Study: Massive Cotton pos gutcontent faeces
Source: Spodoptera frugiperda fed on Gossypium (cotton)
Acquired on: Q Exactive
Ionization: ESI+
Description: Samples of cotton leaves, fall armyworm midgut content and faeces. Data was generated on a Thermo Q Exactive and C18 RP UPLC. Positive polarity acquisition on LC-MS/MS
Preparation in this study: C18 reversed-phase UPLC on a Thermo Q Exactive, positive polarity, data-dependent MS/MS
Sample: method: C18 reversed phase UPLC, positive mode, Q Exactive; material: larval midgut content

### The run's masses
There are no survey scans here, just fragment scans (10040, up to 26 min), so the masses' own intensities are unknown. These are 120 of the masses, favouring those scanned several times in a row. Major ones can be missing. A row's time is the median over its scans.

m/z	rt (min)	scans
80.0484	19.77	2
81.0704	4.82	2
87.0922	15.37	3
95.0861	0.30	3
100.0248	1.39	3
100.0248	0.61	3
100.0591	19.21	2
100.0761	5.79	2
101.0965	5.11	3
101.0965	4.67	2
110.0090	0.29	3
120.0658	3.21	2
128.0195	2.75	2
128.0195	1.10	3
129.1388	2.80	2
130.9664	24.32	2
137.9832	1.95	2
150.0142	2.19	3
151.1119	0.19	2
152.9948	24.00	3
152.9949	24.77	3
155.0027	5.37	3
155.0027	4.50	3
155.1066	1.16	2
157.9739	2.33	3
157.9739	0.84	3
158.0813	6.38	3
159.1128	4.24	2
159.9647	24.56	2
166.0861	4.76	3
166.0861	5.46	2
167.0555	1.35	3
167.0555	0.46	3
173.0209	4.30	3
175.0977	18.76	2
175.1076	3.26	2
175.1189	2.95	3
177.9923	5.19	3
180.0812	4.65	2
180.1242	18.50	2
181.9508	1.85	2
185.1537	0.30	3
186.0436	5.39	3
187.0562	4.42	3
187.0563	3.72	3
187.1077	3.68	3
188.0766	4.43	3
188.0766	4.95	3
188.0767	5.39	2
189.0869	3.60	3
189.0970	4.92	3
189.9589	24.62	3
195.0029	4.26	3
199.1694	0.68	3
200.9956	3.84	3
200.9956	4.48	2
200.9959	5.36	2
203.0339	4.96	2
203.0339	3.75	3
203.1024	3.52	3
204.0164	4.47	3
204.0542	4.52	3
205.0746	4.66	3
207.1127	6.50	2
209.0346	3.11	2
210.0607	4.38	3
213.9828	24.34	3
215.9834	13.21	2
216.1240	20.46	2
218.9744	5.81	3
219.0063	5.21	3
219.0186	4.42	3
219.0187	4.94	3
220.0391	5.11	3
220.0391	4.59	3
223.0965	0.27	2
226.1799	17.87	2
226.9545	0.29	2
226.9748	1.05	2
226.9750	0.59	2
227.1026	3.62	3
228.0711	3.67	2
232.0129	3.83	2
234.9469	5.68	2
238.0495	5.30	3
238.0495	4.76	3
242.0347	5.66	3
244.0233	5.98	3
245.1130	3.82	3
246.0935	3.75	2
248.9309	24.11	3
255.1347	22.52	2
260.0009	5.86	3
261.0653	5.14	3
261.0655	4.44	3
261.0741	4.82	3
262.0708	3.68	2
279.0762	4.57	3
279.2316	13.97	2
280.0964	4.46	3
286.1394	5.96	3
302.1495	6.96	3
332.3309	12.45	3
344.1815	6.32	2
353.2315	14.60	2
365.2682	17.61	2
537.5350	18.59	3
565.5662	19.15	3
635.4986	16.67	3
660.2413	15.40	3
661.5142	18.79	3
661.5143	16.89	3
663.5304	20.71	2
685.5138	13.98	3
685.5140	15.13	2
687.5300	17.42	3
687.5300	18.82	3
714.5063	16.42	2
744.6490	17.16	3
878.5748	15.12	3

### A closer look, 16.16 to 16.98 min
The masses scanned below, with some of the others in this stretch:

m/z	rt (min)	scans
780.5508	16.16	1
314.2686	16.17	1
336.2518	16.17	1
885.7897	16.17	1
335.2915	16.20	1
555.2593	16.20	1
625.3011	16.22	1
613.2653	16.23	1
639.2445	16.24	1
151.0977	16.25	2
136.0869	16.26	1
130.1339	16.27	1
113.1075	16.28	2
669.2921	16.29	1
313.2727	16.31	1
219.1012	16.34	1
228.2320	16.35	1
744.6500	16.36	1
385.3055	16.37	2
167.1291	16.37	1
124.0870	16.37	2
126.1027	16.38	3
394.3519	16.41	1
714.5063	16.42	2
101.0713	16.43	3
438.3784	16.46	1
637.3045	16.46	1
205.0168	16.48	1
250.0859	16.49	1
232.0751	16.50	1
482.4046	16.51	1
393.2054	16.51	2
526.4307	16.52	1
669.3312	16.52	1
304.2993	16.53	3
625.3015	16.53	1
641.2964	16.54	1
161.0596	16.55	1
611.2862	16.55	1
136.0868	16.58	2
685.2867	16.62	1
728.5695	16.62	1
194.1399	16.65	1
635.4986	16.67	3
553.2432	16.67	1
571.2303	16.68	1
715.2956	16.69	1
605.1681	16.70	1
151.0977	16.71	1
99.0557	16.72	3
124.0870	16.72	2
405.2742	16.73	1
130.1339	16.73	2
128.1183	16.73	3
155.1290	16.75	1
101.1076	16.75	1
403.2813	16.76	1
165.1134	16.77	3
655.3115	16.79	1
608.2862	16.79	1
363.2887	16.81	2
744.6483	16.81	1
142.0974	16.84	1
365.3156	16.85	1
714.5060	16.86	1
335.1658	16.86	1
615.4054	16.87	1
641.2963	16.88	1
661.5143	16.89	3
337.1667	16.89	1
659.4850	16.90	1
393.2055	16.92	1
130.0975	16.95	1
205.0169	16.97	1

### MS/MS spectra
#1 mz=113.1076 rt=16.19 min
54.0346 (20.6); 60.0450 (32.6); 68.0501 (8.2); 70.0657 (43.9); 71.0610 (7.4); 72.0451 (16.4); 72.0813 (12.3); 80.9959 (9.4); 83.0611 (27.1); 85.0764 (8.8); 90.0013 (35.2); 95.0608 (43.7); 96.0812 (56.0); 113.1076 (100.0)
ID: Composition C6H13N2+; not identified further. Possibly formed in the source. Estimated probability 1.00.

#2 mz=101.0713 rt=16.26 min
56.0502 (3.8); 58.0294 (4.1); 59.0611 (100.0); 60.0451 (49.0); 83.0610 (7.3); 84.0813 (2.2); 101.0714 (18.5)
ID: Composition C4H9N2O+; not identified further. Estimated probability 0.95.

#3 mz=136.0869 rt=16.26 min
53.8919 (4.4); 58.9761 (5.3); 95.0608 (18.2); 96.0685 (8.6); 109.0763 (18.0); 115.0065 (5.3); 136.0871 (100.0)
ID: Composition C7H10N3+; not identified further. Estimated probability 1.00.

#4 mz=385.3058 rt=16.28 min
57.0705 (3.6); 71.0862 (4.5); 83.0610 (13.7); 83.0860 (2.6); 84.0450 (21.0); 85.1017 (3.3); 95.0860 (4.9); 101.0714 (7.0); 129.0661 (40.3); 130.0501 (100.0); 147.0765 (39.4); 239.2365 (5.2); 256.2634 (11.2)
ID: C21H40N2O4, seen as [M+H]+. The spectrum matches Gln-C16:0, CCCCCCCCCCCCCCCC(=O)NC(CCC(N)=O)C(=O)O (MSI level 2). Chain, branch and double-bond positions are not determined.

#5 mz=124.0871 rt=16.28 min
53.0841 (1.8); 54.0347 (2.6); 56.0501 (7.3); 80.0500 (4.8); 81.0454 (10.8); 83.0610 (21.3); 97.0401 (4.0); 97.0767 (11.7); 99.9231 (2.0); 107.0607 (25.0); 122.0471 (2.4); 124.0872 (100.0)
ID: Composition C6H10N3+; not identified further. Estimated probability 1.00.

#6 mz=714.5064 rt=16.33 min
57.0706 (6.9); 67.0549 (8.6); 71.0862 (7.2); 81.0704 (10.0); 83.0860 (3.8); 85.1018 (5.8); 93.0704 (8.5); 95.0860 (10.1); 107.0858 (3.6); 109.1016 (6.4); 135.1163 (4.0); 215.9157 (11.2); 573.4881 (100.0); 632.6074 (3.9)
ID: Level 3: PE 34:3 | C39H72NO8P | [M+H]+.

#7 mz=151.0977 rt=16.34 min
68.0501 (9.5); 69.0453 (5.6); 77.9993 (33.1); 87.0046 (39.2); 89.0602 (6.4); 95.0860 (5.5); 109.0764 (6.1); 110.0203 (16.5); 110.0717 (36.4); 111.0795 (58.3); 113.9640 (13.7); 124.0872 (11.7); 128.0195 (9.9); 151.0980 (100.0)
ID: Composition C7H11N4+; not identified further. Estimated probability 0.94.

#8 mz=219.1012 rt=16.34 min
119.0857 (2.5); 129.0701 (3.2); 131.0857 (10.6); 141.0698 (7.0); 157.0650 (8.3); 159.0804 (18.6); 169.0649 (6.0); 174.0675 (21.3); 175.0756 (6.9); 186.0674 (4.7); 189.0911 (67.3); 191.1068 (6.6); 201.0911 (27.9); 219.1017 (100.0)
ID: Composition C13H15O3+; not identified further. Estimated probability 1.00.

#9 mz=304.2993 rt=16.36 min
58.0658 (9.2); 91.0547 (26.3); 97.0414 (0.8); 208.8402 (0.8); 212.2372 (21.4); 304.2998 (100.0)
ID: [M]+ of C21H38N: Benzododecinium, CCCCCCCCCCCC[N+](C)(C)Cc1ccccc1, or an isomer much like it. Estimated probability 0.97.

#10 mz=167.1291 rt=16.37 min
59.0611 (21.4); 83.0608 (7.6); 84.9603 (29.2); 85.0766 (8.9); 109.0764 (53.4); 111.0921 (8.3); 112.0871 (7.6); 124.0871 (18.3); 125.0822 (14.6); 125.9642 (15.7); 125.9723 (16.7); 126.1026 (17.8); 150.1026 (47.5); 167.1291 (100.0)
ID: Composition C8H15N4+; not identified further. Estimated probability 1.00.

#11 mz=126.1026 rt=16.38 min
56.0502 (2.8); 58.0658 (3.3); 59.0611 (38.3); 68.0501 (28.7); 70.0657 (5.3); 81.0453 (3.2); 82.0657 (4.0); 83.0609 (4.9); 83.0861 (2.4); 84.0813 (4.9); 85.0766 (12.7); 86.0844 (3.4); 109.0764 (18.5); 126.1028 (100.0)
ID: Composition C6H12N3+; not identified further. Estimated probability 1.00.

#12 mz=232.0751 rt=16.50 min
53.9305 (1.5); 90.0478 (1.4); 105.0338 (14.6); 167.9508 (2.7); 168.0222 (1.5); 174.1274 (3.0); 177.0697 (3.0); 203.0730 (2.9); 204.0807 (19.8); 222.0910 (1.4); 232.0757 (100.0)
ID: Mass differences fit CO to 204.0807. Likely 2-Cyano-3,3-diphenylacrylic acid, N#CC(C(=O)O)=C(c1ccccc1)c1ccccc1 (C16H11NO2, [M+H-H2O]+). Estimated probability 0.78.
Possible structures for C16H11NO2 [M+H-H2O]+ (probability):
- 2-Cyano-3,3-diphenylacrylic acid, N#CC(C(=O)O)=C(c1ccccc1)c1ccccc1 (0.78)
- something else (0.22)

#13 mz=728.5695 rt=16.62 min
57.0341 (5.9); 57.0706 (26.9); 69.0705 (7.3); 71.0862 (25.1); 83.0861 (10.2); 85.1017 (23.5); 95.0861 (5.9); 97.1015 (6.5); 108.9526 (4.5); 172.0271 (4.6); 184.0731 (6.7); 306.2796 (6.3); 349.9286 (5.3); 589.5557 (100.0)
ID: By mass alone: 85.1017 C6H13+, 83.0861 C6H11+, 71.0862 C5H11+, 69.0705 C5H9+, 57.0706 C4H9+. Tentative formulas, best first: C41H78NO9+ 0.19. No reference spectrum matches.

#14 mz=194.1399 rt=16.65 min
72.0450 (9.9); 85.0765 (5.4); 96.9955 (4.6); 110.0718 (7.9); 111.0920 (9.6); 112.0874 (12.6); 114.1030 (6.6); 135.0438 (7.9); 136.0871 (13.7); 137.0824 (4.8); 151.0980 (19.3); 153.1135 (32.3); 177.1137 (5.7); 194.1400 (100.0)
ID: Composition C9H16N5+; not identified further. Estimated probability 1.00.

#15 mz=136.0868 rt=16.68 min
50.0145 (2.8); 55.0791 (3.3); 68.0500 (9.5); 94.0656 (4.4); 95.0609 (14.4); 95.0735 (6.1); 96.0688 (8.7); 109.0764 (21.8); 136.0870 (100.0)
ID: Composition C7H10N3+; not identified further. Estimated probability 1.00.

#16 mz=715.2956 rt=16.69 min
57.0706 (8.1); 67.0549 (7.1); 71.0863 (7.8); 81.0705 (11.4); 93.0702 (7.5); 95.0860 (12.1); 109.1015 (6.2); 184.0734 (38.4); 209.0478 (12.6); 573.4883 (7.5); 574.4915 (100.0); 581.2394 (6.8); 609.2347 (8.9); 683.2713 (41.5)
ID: Mass differences fit CH4O to 683.2713. By mass alone: 95.0860 C7H11+, 93.0702 C7H9+, 81.0705 C6H9+, 71.0863 C5H11+, 57.0706 C4H9+. Formula: undetermined. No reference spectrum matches.

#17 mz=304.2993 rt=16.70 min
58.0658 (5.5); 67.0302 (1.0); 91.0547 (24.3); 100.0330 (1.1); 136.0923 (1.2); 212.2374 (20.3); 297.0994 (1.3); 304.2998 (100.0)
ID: [M]+ of C21H38N: Benzododecinium, CCCCCCCCCCCC[N+](C)(C)Cc1ccccc1, or an isomer much like it. Estimated probability 0.96.

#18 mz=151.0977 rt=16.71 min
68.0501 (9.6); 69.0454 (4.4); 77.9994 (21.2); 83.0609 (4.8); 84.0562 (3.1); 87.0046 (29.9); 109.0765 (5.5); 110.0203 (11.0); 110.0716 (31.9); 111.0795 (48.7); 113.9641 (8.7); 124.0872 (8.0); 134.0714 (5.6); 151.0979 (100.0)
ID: Composition C7H11N4+; not identified further. Estimated probability 0.94.

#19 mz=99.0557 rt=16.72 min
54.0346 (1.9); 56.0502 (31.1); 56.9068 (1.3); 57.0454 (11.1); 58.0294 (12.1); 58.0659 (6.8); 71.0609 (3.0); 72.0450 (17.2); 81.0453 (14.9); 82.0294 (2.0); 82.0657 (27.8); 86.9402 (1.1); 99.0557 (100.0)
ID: Composition C4H7N2O+; not identified further. Estimated probability 1.00.

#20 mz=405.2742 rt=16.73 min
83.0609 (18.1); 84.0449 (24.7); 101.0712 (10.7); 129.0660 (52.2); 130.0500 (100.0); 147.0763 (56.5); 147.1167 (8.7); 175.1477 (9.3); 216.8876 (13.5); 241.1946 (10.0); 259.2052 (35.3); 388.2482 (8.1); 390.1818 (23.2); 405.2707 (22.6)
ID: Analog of FA 20:3 amide of glutamine; mass difference -30.0470, -C2H6. (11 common, 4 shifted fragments) So [M+H]+ of C23H36N2O4. Treat the relationship as a lead only.

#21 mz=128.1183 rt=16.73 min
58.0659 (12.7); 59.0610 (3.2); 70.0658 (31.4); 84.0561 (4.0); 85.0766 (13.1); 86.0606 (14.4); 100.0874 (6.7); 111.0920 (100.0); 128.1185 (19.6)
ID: Composition C6H14N3+; not identified further. Estimated probability 1.00.
Possible structures for C6H13N3 [M+H]+ (probability):
- (2-methyl-1,4,5,6-tetrahydropyrimidin-6-yl)methanamine, CC1=NCCC(CN)N1 (0.12)
- 3-(3-aminopropylamino)propanenitrile, N#CCCNCCCN (0.06)
- something else (0.82)

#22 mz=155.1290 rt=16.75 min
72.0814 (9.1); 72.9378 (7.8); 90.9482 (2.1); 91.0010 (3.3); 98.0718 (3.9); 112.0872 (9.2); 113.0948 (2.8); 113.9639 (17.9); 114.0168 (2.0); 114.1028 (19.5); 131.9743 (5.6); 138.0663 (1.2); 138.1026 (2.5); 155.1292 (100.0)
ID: Composition C7H15N4+; not identified further. Estimated probability 0.99.

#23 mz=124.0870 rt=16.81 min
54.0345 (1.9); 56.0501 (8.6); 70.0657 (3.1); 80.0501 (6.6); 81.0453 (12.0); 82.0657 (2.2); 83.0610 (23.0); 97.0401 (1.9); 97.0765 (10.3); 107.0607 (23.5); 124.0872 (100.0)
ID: Composition C6H10N3+; not identified further. Estimated probability 1.00.

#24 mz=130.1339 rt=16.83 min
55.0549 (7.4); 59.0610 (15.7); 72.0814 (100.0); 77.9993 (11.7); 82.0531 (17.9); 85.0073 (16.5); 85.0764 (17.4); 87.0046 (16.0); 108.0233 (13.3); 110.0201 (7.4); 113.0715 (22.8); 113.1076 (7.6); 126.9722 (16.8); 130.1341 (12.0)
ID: C6H16N3+; most likely C6H15N3 as [M+H]+. No structure assigned. Estimated probability 0.97.
Possible structures for C6H15N3 [M+H]+ (probability):
- N'-(4-aminobutyl)ethanimidamide, CC(N)=NCCCCN (in silico) (0.08)
- N=CCNCCCCN (in silico) (0.04)
- something else (0.88)

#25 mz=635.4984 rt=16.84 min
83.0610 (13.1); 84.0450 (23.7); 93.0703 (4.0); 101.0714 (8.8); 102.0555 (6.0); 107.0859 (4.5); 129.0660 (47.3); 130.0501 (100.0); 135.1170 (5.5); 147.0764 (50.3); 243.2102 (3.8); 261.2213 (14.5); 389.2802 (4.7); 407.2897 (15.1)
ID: C37H67N2O6+; most likely C37H66N2O6 as [M+H]+. No structure assigned. Estimated probability 0.92.
Possible structures for C37H66N2O6 [M+H]+ (probability):
- CCCCCC=CCC=CC(CCCCCCC(=O)NC(CCC(N)=O)C(=O)O)OC(=O)CCCCCCCCCCCCC (in silico) (0.17)
- CCC=CCC=CC(CCCCCCCCCC(=O)NC(CCC(N)=O)C(=O)O)OC(=O)CCCCCCCCCCCCC (in silico) (0.05)
- something else (0.78)

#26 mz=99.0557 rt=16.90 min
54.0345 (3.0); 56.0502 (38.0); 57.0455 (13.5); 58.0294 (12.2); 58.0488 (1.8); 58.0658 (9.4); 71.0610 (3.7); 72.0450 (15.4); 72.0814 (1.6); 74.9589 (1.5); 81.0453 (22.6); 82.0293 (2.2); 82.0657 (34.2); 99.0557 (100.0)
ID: Composition C4H7N2O+; not identified further. Estimated probability 1.00.

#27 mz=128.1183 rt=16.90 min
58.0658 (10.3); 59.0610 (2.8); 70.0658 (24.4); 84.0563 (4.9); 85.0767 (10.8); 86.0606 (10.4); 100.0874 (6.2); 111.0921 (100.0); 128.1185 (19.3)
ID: Composition C6H14N3+; not identified further. Estimated probability 1.00.
Possible structures for C6H13N3 [M+H]+ (probability):
- (2-methyl-1,4,5,6-tetrahydropyrimidin-6-yl)methanamine, CC1=NCCC(CN)N1 (0.06)
- 3-(3-aminopropylamino)propanenitrile, N#CCCNCCCN (0.06)
- something else (0.88)

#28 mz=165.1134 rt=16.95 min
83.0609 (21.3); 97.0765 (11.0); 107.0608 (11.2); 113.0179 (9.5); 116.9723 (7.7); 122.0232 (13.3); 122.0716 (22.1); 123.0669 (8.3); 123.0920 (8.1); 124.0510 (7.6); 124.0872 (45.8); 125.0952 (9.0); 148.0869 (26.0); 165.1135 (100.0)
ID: Composition C8H13N4+; not identified further. Estimated probability 1.00.

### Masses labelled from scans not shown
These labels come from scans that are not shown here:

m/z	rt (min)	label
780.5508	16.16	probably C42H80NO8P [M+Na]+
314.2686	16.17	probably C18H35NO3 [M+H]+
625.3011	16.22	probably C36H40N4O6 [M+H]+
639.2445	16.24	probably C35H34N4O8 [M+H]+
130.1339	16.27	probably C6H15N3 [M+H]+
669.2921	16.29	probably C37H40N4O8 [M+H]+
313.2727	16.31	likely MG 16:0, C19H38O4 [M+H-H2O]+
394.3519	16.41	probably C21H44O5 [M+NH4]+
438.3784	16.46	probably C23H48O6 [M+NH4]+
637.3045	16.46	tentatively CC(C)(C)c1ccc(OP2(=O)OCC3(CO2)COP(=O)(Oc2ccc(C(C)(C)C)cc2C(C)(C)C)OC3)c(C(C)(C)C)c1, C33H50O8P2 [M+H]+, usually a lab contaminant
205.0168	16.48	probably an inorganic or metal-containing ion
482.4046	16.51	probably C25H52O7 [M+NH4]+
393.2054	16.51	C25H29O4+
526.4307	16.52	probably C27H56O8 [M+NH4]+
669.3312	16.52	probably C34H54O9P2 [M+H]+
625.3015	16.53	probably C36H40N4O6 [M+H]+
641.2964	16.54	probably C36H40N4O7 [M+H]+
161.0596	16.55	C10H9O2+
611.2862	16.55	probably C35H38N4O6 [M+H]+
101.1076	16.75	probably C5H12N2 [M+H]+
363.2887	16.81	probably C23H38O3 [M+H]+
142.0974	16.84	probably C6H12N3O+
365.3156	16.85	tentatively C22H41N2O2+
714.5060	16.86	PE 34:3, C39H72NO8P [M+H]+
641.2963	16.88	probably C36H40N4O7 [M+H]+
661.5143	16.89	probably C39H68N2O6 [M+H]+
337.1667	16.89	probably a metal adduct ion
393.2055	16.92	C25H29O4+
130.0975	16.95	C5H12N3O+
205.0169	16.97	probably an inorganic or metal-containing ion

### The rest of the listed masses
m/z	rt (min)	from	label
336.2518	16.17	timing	probably [M+Na]+ of the molecule that gives 314.2686 (C18H35NO3)
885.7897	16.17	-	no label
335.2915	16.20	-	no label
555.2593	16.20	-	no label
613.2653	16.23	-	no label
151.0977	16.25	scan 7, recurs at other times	C7H11N4+ (perhaps background, or a peak's tail)
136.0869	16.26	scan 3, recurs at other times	C7H10N3+ (perhaps background, or a peak's tail)
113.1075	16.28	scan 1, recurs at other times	C6H13N2+ (perhaps background, or a peak's tail)
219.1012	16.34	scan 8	C13H15O3+
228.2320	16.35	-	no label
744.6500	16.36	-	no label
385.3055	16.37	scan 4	putatively Gln-C16:0 or an isomer, C21H40N2O4 [M+H]+
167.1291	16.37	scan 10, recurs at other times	C8H15N4+ (perhaps background, or a peak's tail)
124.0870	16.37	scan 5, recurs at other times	C6H10N3+ (perhaps background, or a peak's tail)
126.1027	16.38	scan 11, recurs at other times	C6H12N3+ (perhaps background, or a peak's tail)
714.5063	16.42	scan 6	PE 34:3, C39H72NO8P [M+H]+
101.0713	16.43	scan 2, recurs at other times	C4H9N2O+ (perhaps background, or a peak's tail)
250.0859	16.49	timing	probably [M+H]+ of the molecule that gives 232.0751 (likely 2-Cyano-3,3-diphenylacrylic acid)
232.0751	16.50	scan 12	likely 2-Cyano-3,3-diphenylacrylic acid, C16H11NO2 [M+H-H2O]+
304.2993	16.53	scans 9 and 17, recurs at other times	Benzododecinium or an isomer, C21H38N [M]+, usually a lab contaminant (perhaps background, or a peak's tail)
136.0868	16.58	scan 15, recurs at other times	C7H10N3+ (perhaps background, or a peak's tail)
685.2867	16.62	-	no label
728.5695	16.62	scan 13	no label
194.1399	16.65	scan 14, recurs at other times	C9H16N5+ (perhaps background, or a peak's tail)
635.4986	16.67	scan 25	probably C37H66N2O6 [M+H]+
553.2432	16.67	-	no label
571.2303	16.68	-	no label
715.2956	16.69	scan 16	no label
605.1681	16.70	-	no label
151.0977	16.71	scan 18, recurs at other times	C7H11N4+ (perhaps background, or a peak's tail)
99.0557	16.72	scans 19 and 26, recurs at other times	C4H7N2O+ (perhaps background, or a peak's tail)
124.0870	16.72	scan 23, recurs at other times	C6H10N3+ (perhaps background, or a peak's tail)
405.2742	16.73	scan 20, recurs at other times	probably C23H36N2O4 [M+H]+ (perhaps background, or a peak's tail)
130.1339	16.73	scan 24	probably C6H15N3 [M+H]+
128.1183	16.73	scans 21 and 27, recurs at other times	C6H14N3+ (perhaps background, or a peak's tail)
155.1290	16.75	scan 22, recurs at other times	C7H15N4+ (perhaps background, or a peak's tail)
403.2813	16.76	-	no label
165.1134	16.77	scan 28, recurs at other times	C8H13N4+ (perhaps background, or a peak's tail)
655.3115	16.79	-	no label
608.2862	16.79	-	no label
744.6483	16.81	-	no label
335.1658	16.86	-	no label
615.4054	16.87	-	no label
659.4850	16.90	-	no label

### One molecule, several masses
- At 16.17 min, 2 masses probably come from one molecule, C18H35NO3: 314.2686 [M+H]+ and 336.2518 [M+Na]+.
- At 16.50 min, 2 masses probably come from one molecule, likely 2-Cyano-3,3-diphenylacrylic acid (C16H11NO2): 232.0751 [M+H-H2O]+ and 250.0859 [M+H]+.